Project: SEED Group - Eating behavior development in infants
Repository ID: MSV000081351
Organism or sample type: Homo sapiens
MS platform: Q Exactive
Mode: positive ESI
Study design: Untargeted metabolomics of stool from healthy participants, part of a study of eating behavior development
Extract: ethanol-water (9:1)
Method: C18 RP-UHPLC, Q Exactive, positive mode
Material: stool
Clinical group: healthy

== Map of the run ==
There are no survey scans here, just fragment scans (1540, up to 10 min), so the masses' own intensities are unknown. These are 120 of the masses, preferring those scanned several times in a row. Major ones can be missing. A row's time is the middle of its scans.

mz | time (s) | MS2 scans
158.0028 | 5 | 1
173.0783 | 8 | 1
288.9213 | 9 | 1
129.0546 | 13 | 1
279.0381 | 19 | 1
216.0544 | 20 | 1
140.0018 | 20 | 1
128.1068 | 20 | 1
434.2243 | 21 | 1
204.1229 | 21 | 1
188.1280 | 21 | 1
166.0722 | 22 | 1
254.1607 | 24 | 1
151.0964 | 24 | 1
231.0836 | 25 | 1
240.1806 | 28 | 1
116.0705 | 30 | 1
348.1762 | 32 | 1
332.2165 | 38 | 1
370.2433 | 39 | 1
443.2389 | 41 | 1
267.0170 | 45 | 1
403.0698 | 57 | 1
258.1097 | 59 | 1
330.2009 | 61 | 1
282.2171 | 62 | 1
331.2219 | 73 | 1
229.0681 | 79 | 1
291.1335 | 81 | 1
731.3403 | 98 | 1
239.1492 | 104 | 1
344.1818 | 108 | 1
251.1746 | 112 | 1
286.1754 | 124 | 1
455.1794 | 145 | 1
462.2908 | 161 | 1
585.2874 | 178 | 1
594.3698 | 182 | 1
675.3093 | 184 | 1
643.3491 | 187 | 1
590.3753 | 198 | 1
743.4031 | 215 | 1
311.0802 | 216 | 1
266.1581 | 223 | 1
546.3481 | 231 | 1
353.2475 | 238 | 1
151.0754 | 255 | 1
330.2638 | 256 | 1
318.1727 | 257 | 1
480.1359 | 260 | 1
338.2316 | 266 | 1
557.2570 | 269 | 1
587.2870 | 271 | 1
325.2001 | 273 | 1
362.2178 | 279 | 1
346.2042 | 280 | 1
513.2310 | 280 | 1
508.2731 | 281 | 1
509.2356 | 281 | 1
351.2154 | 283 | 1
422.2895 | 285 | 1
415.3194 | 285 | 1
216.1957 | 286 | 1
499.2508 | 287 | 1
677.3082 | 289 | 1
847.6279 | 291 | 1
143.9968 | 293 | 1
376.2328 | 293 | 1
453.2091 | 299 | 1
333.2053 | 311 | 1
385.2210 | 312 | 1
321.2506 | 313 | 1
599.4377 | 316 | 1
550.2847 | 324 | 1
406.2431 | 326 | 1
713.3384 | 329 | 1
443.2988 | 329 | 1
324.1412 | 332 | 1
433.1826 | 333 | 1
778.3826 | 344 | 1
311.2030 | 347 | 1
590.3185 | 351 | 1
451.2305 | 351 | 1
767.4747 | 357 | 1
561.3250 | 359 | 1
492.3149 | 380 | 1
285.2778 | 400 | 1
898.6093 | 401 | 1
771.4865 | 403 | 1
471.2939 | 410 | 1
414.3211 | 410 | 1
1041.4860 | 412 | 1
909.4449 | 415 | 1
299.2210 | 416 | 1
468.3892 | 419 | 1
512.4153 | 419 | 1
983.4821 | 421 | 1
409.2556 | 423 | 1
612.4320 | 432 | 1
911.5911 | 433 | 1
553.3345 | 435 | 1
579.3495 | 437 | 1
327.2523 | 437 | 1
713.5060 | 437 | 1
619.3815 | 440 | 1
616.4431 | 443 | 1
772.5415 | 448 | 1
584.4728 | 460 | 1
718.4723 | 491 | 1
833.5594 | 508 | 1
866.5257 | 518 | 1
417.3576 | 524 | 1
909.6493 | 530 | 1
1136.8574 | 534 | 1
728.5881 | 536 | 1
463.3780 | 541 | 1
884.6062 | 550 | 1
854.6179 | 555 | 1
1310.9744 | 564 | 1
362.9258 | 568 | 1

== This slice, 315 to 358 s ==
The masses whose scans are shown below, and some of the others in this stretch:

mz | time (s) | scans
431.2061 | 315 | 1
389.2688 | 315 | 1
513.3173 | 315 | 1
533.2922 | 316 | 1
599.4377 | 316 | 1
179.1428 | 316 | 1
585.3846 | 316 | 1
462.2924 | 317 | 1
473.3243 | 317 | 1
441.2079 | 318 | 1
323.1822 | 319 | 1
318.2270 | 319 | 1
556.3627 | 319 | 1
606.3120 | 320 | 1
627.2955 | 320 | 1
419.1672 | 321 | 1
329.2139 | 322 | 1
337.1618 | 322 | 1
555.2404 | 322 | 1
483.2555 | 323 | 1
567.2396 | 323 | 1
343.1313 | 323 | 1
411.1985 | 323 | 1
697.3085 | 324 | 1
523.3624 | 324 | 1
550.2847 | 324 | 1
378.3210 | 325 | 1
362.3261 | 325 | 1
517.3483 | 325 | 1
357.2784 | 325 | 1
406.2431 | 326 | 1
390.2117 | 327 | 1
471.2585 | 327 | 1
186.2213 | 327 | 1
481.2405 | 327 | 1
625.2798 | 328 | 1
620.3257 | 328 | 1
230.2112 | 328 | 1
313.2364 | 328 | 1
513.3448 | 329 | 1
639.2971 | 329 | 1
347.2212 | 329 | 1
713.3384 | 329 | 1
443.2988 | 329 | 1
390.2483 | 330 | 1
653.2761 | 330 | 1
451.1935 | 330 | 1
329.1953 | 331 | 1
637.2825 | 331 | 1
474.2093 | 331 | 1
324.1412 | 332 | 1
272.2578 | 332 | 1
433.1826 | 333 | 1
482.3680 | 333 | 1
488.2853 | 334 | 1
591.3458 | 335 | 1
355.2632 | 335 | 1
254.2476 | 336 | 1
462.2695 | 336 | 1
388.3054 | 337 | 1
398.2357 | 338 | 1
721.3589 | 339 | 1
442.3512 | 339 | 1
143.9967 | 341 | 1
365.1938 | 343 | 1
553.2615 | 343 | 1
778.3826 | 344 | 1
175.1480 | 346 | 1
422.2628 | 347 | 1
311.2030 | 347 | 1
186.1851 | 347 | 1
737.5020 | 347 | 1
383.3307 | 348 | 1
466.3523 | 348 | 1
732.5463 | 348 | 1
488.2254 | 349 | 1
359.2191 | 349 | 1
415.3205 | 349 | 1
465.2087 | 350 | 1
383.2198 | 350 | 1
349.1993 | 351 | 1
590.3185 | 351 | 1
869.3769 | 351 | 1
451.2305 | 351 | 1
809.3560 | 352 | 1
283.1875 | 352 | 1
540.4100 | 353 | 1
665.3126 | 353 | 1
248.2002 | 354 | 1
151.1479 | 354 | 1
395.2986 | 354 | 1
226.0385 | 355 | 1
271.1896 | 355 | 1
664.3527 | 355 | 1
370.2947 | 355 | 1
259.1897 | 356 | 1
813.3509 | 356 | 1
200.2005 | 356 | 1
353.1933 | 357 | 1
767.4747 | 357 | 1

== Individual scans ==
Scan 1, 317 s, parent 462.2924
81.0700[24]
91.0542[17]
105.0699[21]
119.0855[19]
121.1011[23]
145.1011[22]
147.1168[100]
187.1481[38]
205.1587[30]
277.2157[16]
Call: Fragments with one fitting formula: 147.1168 C11H15+, 145.1011 C11H13+, 119.0855 C9H11+, 105.0699 C8H9+, 91.0542 C7H7+, 81.0700 C6H9+. Often a marker: 91.0542 (benzyl or tropylium); isomers are possible.

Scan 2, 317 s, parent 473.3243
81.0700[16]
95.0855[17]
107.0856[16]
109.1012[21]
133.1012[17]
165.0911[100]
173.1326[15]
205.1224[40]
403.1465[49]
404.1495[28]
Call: Ion formula C29H45O5+; adduct and structure open. Likely class: Prenol lipids.
Chance of each structure for C29H44O5 [M+H]+: COc1cc(C)c(OC)c(CC=C(C)CC(O)C=C(C)CCCC(C)C(=O)CC2OC2(C)C)c1 0.05; COc1cc(C)c(OC)c(CC=C(C)CC(=O)C=C(C)CCCC(C)C(=O)CCC(C)(C)O)c1 0.04; COc1cc(C)c(OC)c(CC=C(C)CC(O)C=C(C)CCC=C(C)C2CC(O)C(C)(C)O2)c1 0.04; COc1cc(C)c(OC)c(CC=C(C)CC(=O)CC2(C)CCCC2(C)C(=O)CCC(C)(C)O)c1 0.03; COc1cc(C)c(OC)c(CC=C(C)CC(=O)C=C(C)CCC=C(C)CCC(O)C(C)(C)O)c1 0.03; something else 0.81
Assigned peaks: m/z 205.1224 C13H17O2+; m/z 173.1326 C13H17+; m/z 165.0911 C10H13O2+; m/z 109.1012 C8H13+; m/z 107.0856 C8H11+; m/z 95.0855 C7H11+; m/z 81.0700 C6H9+

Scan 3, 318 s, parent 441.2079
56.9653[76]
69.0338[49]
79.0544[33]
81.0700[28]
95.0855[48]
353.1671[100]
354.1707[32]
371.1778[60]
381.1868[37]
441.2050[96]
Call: Losses from the precursor: C2H4O2 to 381.1868. Fragments with one fitting formula: 95.0855 C7H11+, 81.0700 C6H9+, 79.0544 C6H7+, 69.0338 C4H5O+.

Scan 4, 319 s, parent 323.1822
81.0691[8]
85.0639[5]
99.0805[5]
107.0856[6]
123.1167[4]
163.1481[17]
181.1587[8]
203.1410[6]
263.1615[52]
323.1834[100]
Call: Likely formula C16H28O5 ([M+Na]+, ion C16H28NaO5+).
Assigned peaks: m/z 323.1834 C16H28NaO5+ (precursor); m/z 263.1615 C14H24NaO3+ (loss of C2H4O2); m/z 203.1410 C12H20NaO+ (loss of C4H8O4); m/z 181.1587 C12H21O+ (loss of C4H7NaO4); m/z 163.1481 C12H19+ (loss of C4H9NaO5); m/z 123.1167 C9H15+; m/z 107.0856 C8H11+; m/z 99.0805 C6H11O+; m/z 85.0639 C5H9O+; m/z 81.0691 C6H9+

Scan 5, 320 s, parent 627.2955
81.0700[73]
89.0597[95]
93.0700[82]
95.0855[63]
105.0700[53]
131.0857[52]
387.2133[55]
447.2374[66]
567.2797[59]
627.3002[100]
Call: Fragments with one fitting formula: 131.0857 C10H11+, 105.0700 C8H9+, 95.0855 C7H11+, 93.0700 C7H9+, 89.0597 C4H9O2+, 81.0700 C6H9+. Often a marker: 89.0597 (polyethylene glycol unit); isomers are possible.

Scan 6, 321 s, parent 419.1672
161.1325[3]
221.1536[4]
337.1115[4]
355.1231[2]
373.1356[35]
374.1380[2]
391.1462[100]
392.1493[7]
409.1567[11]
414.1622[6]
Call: Ion formula probably C20H28NaO8+. Another ion of the same compound would help confirm this. Some main peaks are unassigned, so the spectrum may be mixed.

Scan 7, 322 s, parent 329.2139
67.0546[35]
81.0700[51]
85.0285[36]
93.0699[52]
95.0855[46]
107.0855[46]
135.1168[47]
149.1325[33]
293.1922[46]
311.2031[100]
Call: Precursor ion composition C18H30FO4+; no structure assigned.
Assigned peaks: m/z 311.2031 C18H28FO3+ (loss of H2O); m/z 293.1922 C18H26FO2+ (loss of 2 H2O); m/z 149.1325 C11H17+ (loss of C7H13FO4); m/z 135.1168 C10H15+ (loss of C8H15FO4); m/z 107.0855 C8H11+; m/z 95.0855 C7H11+; m/z 93.0699 C7H9+; m/z 85.0285 C4H5O2+; m/z 81.0700 C6H9+; m/z 67.0546 C5H7+

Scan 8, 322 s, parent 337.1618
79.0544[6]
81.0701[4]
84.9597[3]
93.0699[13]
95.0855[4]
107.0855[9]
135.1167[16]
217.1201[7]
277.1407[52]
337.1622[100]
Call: Likely formula C16H26O6 ([M+Na]+, ion C16H26NaO6+).
Chance of each structure for C16H26O6 [M+Na]+: CC(=O)OCC(C)C1CC(OC(C)=O)C(C)C1COC(C)=O 0.24; CC(=O)OCC1(C)CCCC(OC(C)=O)C1(C)COC(C)=O 0.11; CC(=O)OC1CC(C)(C(C)C)CC(OC(C)=O)C1OC(C)=O 0.08; CC(=O)OCC(OC(C)=O)C(C)(C)C(C=C(C)C)OC(C)=O 0.08; something else 0.49
Assigned peaks: m/z 337.1622 C16H26NaO6+ (precursor); m/z 277.1407 C14H22NaO4+ (loss of C2H4O2); m/z 217.1201 C12H18NaO2+ (loss of C4H8O4); m/z 135.1167 C10H15+; m/z 107.0855 C8H11+; m/z 95.0855 C7H11+; m/z 93.0699 C7H9+; m/z 81.0701 C6H9+; m/z 79.0544 C6H7+

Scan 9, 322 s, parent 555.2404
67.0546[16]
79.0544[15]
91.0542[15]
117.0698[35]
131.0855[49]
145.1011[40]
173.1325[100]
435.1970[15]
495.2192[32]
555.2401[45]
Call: Ion formula probably C22H44NaO12S+. Another ion of the same compound would help confirm this.
Assigned peaks: m/z 555.2401 C22H44NaO12S+ (precursor); m/z 173.1325 C13H17+; m/z 145.1011 C11H13+; m/z 131.0855 C10H11+; m/z 117.0698 C9H9+; m/z 91.0542 C7H7+; m/z 79.0544 C6H7+; m/z 67.0546 C5H7+

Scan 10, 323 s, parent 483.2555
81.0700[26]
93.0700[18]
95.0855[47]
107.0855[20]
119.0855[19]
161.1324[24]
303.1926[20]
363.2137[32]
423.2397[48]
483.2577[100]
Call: Losses from the precursor: C6H12O6 to 303.1926. Fragments with one fitting formula: 161.1324 C12H17+, 119.0855 C9H11+, 107.0855 C8H11+, 95.0855 C7H11+, 93.0700 C7H9+, 81.0700 C6H9+.

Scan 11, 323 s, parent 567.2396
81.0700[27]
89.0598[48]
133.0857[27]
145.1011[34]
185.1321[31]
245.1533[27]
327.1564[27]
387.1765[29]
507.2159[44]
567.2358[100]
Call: Losses from the precursor: C6H12O6 to 387.1765. Formula candidates: C23H39N2O14+, score 0.54. Under C23H39N2O14+: peaks explained: 507.2159 C21H35N2O12+, 387.1765 C17H27N2O8+, 327.1564 C15H23N2O6+, 245.1533 C16H21O2+, 185.1321 C14H17+, 145.1011 C11H13+, 89.0598 C4H9O2+, 81.0700 C6H9+.

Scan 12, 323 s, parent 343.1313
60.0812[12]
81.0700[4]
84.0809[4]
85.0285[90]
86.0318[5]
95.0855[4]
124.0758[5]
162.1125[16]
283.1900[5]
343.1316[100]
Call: Fragments with one fitting formula: 85.0285 C4H5O2+, 60.0812 C3H10N+. Often a marker: 85.0285 (the acylcarnitine marker); isomers are possible. Formula candidates: C15H23N2O5S+, score 0.23.

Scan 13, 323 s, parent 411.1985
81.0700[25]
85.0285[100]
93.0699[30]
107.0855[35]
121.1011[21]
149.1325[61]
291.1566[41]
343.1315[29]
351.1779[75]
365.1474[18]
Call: Losses from the precursor: C2H4O2 to 351.1779. Fragments with one fitting formula: 149.1325 C11H17+, 107.0855 C8H11+, 93.0699 C7H9+, 85.0285 C4H5O2+, 81.0700 C6H9+.

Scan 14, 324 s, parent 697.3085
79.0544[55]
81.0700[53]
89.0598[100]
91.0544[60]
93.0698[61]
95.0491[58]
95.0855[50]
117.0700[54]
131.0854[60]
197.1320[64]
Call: Fragments with one fitting formula: 131.0854 C10H11+, 117.0700 C9H9+, 95.0855 C7H11+, 93.0698 C7H9+, 91.0544 C7H7+, 89.0598 C4H9O2+, 81.0700 C6H9+, 79.0544 C6H7+. Often a marker: 91.0544 (benzyl or tropylium), 89.0598 (polyethylene glycol unit); isomers are possible.

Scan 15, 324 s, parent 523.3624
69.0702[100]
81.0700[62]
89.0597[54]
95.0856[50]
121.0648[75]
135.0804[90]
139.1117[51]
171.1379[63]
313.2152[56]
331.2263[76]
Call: Ion formula probably C30H51O7+.
Assigned peaks: m/z 331.2263 C21H31O3+ (loss of C9H20O4); m/z 171.1379 C10H19O2+; m/z 139.1117 C9H15O+; m/z 135.0804 C9H11O+; m/z 121.0648 C8H9O+; m/z 95.0856 C7H11+; m/z 81.0700 C6H9+; m/z 69.0702 C5H9+

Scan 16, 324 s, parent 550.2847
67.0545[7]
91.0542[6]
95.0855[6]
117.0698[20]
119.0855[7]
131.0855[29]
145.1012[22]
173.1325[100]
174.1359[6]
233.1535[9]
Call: Likely formula C25H40O12 ([M+NH4]+, ion C25H44NO12+).
Assigned peaks: m/z 233.1535 C15H21O2+; m/z 173.1325 C13H17+; m/z 145.1012 C11H13+; m/z 131.0855 C10H11+; m/z 119.0855 C9H11+; m/z 117.0698 C9H9+; m/z 95.0855 C7H11+; m/z 91.0542 C7H7+; m/z 67.0545 C5H7+

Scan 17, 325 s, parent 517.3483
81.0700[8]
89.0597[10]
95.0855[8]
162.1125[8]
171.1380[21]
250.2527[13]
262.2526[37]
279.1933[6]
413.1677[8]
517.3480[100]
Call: Likely formula C29H50O6 ([M+Na]+, ion C29H50NaO6+). Another ion of the same compound would help confirm this.
Assigned peaks: m/z 517.3480 C29H50NaO6+ (precursor); m/z 279.1933 C15H28NaO3+; m/z 171.1380 C10H19O2+; m/z 95.0855 C7H11+; m/z 81.0700 C6H9+

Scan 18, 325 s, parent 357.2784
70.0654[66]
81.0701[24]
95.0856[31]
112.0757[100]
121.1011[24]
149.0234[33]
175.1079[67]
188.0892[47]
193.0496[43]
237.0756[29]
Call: Fragments with one fitting formula: 95.0856 C7H11+, 81.0701 C6H9+, 70.0654 C4H8N+. Often a marker: 70.0654 (proline immonium); isomers are possible.

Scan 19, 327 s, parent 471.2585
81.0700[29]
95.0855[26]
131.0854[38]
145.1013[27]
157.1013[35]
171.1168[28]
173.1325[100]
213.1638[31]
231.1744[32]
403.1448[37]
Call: Ion formula probably C24H39O9+.
Assigned peaks: m/z 231.1744 C16H23O+; m/z 213.1638 C16H21+; m/z 173.1325 C13H17+; m/z 171.1168 C13H15+; m/z 157.1013 C12H13+; m/z 145.1013 C11H13+; m/z 131.0854 C10H11+; m/z 95.0855 C7H11+; m/z 81.0700 C6H9+

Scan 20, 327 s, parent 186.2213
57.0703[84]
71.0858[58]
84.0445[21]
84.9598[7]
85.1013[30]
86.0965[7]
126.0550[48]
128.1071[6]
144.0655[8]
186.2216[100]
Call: Ion formula C12H28N+; adduct and structure open. Likely class: Organonitrogen compounds.
Assigned peaks: m/z 186.2216 C12H28N+ (precursor); m/z 86.0965 C5H12N+ (loss of C7H16); m/z 85.1013 C6H13+ (loss of C6H15N); m/z 71.0858 C5H11+ (loss of C7H17N); m/z 57.0703 C4H9+ (loss of C8H19N)

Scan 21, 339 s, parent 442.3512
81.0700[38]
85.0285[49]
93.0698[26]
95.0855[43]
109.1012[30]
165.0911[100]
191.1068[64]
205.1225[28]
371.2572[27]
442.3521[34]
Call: Ion formula C25H48NO5+; adduct and structure open. Likely class: Fatty Acyls. A better scan would help confirm this.
Assigned peaks: m/z 442.3521 C25H48NO5+ (precursor); m/z 205.1225 C13H17O2+; m/z 191.1068 C12H15O2+; m/z 165.0911 C10H13O2+; m/z 109.1012 C8H13+; m/z 95.0855 C7H11+; m/z 93.0698 C7H9+; m/z 85.0285 C4H5O2+; m/z 81.0700 C6H9+

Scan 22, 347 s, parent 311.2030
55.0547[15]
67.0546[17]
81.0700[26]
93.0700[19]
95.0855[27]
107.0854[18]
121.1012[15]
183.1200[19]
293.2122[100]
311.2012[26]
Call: Fragments with one fitting formula: 107.0854 C8H11+, 95.0855 C7H11+, 93.0700 C7H9+, 81.0700 C6H9+, 67.0546 C5H7+, 55.0547 C4H7+.

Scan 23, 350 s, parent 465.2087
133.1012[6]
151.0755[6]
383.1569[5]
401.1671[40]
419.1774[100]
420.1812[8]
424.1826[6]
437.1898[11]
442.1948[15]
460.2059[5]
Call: Formula candidates: C19H33N2O11+, score 0.09.

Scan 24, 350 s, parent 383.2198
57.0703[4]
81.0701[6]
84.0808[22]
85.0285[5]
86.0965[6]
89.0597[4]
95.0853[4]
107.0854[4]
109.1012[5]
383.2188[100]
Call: Fragments with one fitting formula: 109.1012 C8H13+, 107.0854 C8H11+, 95.0853 C7H11+, 89.0597 C4H9O2+, 86.0965 C5H12N+, 85.0285 C4H5O2+, 84.0808 C5H10N+, 81.0701 C6H9+, 57.0703 C4H9+. Often a marker: 89.0597 (polyethylene glycol unit), 86.0965 (leucine or isoleucine immonium), 84.0808 (lysine or pipecolate immonium); isomers are possible.

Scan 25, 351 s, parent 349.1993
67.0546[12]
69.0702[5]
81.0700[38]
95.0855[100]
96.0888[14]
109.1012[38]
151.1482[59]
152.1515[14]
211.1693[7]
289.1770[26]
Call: Fragments with one fitting formula: 151.1482 C11H19+, 109.1012 C8H13+, 95.0855 C7H11+, 81.0700 C6H9+, 69.0702 C5H9+, 67.0546 C5H7+. Formula candidates: C20H29O5+, score 0.13.

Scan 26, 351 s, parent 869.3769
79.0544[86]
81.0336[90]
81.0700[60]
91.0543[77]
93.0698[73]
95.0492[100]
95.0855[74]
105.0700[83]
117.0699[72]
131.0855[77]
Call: Ion formula probably C40H62NaO19+. This spectrum alone may not be enough to confirm it.
Assigned peaks: m/z 131.0855 C10H11+; m/z 117.0699 C9H9+; m/z 105.0700 C8H9+; m/z 95.0855 C7H11+; m/z 95.0492 C6H7O+; m/z 93.0698 C7H9+; m/z 91.0543 C7H7+; m/z 81.0700 C6H9+; m/z 81.0336 C5H5O+; m/z 79.0544 C6H7+

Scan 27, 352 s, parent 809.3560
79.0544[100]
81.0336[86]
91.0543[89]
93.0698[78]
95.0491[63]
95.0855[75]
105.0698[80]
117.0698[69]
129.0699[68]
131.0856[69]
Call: Fragments with one fitting formula: 131.0856 C10H11+, 129.0699 C10H9+, 117.0698 C9H9+, 105.0698 C8H9+, 95.0855 C7H11+, 93.0698 C7H9+, 91.0543 C7H7+, 79.0544 C6H7+. Often a marker: 91.0543 (benzyl or tropylium); isomers are possible.

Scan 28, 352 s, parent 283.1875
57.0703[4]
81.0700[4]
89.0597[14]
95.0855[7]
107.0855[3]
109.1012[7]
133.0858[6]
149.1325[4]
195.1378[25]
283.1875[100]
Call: Likely formula C14H28O4 ([M+Na]+, ion C14H28NaO4+).
Assigned peaks: m/z 283.1875 C14H28NaO4+ (precursor); m/z 195.1378 C12H19O2+; m/z 149.1325 C11H17+; m/z 109.1012 C8H13+; m/z 107.0855 C8H11+; m/z 95.0855 C7H11+; m/z 81.0700 C6H9+; m/z 57.0703 C4H9+

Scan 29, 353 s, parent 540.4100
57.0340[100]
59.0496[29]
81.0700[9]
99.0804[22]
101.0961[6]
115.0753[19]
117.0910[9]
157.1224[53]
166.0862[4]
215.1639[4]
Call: Likely formula C27H54O9 ([M+NH4]+, ion C27H58NO9+). Likely class: Organooxygen compounds.
Chance of each structure for C27H54O9 [M+NH4]+: C=CCOCC(C)OCC(C)OCC(C)OCC(C)OCC(C)OCC(C)OCC(C)OCC(C)O (in silico) 0.19; C=CCOC(C)COC(C)COC(C)COC(C)COC(C)COC(C)COC(C)COC(C)CO (in silico) 0.03; something else 0.78
Assigned peaks: m/z 215.1639 C12H23O3+; m/z 166.0862 C9H12NO2+; m/z 157.1224 C9H17O2+; m/z 117.0910 C6H13O2+; m/z 115.0753 C6H11O2+; m/z 101.0961 C6H13O+; m/z 99.0804 C6H11O+; m/z 81.0700 C6H9+; m/z 59.0496 C3H7O+; m/z 57.0340 C3H5O+

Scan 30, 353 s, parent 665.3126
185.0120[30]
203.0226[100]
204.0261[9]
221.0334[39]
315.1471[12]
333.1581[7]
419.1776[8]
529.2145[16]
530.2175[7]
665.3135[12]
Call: Ion formula C32H50NaO13+; adduct and structure open. Another ion of the same compound would help confirm this. Some main peaks are unassigned, so the spectrum may be mixed.

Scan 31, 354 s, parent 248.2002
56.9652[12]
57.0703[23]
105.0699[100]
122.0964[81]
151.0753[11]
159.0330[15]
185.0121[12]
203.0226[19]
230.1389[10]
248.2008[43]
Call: Ion formula probably C16H26NO+. Another ion of the same compound would help confirm this.
Assigned peaks: m/z 248.2008 C16H26NO+ (precursor); m/z 122.0964 C8H12N+ (loss of C8H14O); m/z 105.0699 C8H9+ (loss of C8H17NO); m/z 57.0703 C4H9+ (loss of C12H17NO)

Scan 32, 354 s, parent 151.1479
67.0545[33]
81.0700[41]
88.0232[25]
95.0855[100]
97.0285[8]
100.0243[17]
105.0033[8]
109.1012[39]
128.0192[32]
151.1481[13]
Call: Ion formula C11H19+; adduct and structure open. A better scan would help confirm this.
Assigned peaks: m/z 151.1481 C11H19+ (precursor); m/z 109.1012 C8H13+ (loss of C3H6); m/z 95.0855 C7H11+ (loss of C4H8); m/z 81.0700 C6H9+ (loss of C5H10); m/z 67.0545 C5H7+ (loss of C6H12)

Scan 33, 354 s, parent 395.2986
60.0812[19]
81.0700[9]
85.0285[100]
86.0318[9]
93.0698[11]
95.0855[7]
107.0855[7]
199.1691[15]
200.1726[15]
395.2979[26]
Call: Fragments with one fitting formula: 107.0855 C8H11+, 95.0855 C7H11+, 93.0698 C7H9+, 85.0285 C4H5O2+, 81.0700 C6H9+, 60.0812 C3H10N+. Often a marker: 85.0285 (the acylcarnitine marker); isomers are possible.

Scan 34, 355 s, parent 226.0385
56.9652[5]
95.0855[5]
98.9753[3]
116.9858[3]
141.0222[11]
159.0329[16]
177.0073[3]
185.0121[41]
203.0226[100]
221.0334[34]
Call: Reads as calcium adduct ion (CaC8H12NO4+).

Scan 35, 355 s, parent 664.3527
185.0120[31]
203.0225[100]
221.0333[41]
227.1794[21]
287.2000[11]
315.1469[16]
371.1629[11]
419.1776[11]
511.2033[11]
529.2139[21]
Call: Ion formula probably C31H54NO14+. This spectrum alone may not be enough to confirm it.

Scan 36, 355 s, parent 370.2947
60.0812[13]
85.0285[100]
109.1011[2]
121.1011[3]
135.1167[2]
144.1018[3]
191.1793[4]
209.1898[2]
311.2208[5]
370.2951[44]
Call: Likely formula C21H40NO4 ([M]+, ion C21H40NO4+). Likely class: Fatty Acyls.
Assigned peaks: m/z 370.2951 C21H40NO4+ (precursor); m/z 311.2208 C18H31O4+ (loss of C3H9N); m/z 85.0285 C4H5O2+; m/z 60.0812 C3H10N+

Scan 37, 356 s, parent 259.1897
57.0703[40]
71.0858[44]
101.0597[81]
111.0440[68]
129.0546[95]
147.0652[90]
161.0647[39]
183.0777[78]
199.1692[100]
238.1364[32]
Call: Likely formula C14H26O4 ([M+H]+, ion C14H27O4+).
Assigned peaks: m/z 199.1692 C12H23O2+ (loss of C2H4O2); m/z 147.0652 C6H11O4+ (loss of C8H16); m/z 129.0546 C6H9O3+ (loss of C8H18O); m/z 111.0440 C6H7O2+; m/z 101.0597 C5H9O2+ (loss of C9H18O2); m/z 71.0858 C5H11+ (loss of C9H16O4); m/z 57.0703 C4H9+

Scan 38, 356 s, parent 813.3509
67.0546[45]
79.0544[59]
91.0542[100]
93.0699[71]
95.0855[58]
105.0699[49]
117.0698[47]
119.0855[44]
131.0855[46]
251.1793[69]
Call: Fragments with one fitting formula: 131.0855 C10H11+, 119.0855 C9H11+, 117.0698 C9H9+, 105.0699 C8H9+, 95.0855 C7H11+, 93.0699 C7H9+, 91.0542 C7H7+, 79.0544 C6H7+, 67.0546 C5H7+. Often a marker: 91.0542 (benzyl or tropylium); isomers are possible.

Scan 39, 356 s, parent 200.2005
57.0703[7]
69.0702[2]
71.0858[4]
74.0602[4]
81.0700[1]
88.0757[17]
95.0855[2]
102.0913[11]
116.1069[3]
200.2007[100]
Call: Likely Dodecanamide, CCCCCCCCCCCC(N)=O or a close isomer (C12H25NO, [M+H]+). Likely class: Fatty Acyls.
Assigned peaks: m/z 200.2007 C12H26NO+ (precursor); m/z 116.1069 C6H14NO+ (loss of C6H12); m/z 102.0913 C5H12NO+ (loss of C7H14); m/z 95.0855 C7H11+; m/z 88.0757 C4H10NO+ (loss of C8H16); m/z 81.0700 C6H9+; m/z 74.0602 C3H8NO+ (loss of C9H18); m/z 71.0858 C5H11+ (loss of C7H15NO); m/z 69.0702 C5H9+ (loss of C7H17NO); m/z 57.0703 C4H9+ (loss of C8H17NO)

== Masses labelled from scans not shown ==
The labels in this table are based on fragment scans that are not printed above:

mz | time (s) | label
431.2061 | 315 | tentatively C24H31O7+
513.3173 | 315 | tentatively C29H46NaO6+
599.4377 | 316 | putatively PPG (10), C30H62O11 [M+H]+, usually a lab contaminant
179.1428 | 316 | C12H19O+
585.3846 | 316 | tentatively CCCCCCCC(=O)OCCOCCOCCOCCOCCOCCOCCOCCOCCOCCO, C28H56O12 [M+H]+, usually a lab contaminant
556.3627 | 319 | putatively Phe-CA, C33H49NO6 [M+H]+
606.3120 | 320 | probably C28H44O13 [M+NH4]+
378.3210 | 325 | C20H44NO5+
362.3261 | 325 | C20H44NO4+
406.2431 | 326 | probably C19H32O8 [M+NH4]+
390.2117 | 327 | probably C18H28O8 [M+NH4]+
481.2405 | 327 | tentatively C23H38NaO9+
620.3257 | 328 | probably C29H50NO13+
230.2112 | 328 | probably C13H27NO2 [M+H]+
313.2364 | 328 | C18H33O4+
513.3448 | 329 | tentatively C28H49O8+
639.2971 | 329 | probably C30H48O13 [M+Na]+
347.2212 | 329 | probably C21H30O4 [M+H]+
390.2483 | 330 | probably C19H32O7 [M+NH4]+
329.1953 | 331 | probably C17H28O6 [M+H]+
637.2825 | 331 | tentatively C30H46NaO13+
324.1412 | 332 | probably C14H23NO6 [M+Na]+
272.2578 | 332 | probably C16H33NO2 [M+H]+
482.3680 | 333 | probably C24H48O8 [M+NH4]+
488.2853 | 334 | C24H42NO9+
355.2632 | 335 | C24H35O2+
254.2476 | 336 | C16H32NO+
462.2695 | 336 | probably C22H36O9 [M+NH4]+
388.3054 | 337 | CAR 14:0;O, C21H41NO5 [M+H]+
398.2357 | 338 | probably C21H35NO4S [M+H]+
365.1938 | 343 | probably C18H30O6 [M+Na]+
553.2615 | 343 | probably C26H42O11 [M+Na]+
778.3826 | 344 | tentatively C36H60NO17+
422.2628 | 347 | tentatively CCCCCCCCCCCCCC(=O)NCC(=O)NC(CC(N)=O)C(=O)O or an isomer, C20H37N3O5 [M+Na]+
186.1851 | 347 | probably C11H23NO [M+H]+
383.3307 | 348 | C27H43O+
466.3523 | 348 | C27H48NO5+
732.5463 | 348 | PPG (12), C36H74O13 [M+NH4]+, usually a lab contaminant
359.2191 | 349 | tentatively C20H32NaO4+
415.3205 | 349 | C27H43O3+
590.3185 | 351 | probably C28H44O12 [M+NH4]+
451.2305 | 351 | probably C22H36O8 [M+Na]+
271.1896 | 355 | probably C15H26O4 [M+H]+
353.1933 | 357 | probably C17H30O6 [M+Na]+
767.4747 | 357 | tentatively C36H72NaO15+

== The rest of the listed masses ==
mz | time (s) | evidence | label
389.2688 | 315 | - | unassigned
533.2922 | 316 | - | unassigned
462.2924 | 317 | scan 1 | unassigned
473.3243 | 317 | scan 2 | C29H45O5+
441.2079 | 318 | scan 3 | unassigned
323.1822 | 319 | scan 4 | probably C16H28O5 [M+Na]+
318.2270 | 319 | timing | probably [M+NH4]+ of the molecule that gives 323.1822 (C16H28O5)
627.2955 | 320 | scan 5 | unassigned
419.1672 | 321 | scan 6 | tentatively C20H28NaO8+ (the spectrum may be mixed)
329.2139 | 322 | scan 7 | C18H30FO4+
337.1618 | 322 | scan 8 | probably C16H26O6 [M+Na]+
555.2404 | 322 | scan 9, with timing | tentatively C22H44NaO12S+, though it may just be [M+Na]+ of the molecule that gives 550.2847 (C25H40O12)
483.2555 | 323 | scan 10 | unassigned
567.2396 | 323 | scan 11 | unassigned
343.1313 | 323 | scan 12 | unassigned
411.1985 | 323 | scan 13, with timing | probably [M+Na]+ of the molecule that gives 406.2431 (C19H32O8)
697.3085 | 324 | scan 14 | unassigned
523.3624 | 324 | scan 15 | tentatively C30H51O7+
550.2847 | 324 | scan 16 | probably C25H40O12 [M+NH4]+
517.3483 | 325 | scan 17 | probably C29H50O6 [M+Na]+
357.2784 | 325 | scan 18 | unassigned
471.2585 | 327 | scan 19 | tentatively C24H39O9+
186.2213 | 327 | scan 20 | C12H28N+
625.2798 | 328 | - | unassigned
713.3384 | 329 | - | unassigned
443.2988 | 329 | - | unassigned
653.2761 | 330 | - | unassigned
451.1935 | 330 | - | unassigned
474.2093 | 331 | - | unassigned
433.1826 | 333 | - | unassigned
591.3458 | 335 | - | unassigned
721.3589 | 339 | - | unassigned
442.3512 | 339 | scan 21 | probably C25H48NO5+
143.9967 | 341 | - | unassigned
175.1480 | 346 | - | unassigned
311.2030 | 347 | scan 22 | unassigned
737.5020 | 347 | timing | probably [M+Na]+ of the molecule that gives 732.5463 (PPG (12)), usually a lab contaminant
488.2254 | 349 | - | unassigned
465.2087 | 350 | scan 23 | unassigned
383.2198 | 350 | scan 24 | unassigned
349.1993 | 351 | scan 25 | unassigned
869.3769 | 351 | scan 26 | tentatively C40H62NaO19+
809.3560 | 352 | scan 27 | unassigned
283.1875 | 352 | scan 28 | probably C14H28O4 [M+Na]+
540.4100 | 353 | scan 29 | probably C27H54O9 [M+NH4]+
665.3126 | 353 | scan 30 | probably C32H50NaO13+ (the spectrum may be mixed)
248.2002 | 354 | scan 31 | tentatively C16H26NO+
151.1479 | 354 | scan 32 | probably C11H19+
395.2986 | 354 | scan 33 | unassigned
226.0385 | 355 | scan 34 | probably a calcium adduct ion
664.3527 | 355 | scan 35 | tentatively C31H54NO14+
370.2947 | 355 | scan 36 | probably C21H40NO4 [M]+
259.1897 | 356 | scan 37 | probably C14H26O4 [M+H]+
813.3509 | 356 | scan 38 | unassigned
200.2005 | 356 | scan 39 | likely Dodecanamide or an isomer, C12H25NO [M+H]+, usually a lab contaminant

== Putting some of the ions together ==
- At 319 s, 2 masses probably come from one molecule, C16H28O5: 323.1822 [M+Na]+ and 318.2270 [M+NH4]+.
- At 326 s, 2 masses probably come from one molecule, C19H32O8: 406.2431 [M+NH4]+ and 411.1985 [M+Na]+.
- At 348 s, 2 masses probably come from one molecule, PPG (12) (C36H74O13), usually a lab contaminant: 732.5463 [M+NH4]+ and 737.5020 [M+Na]+.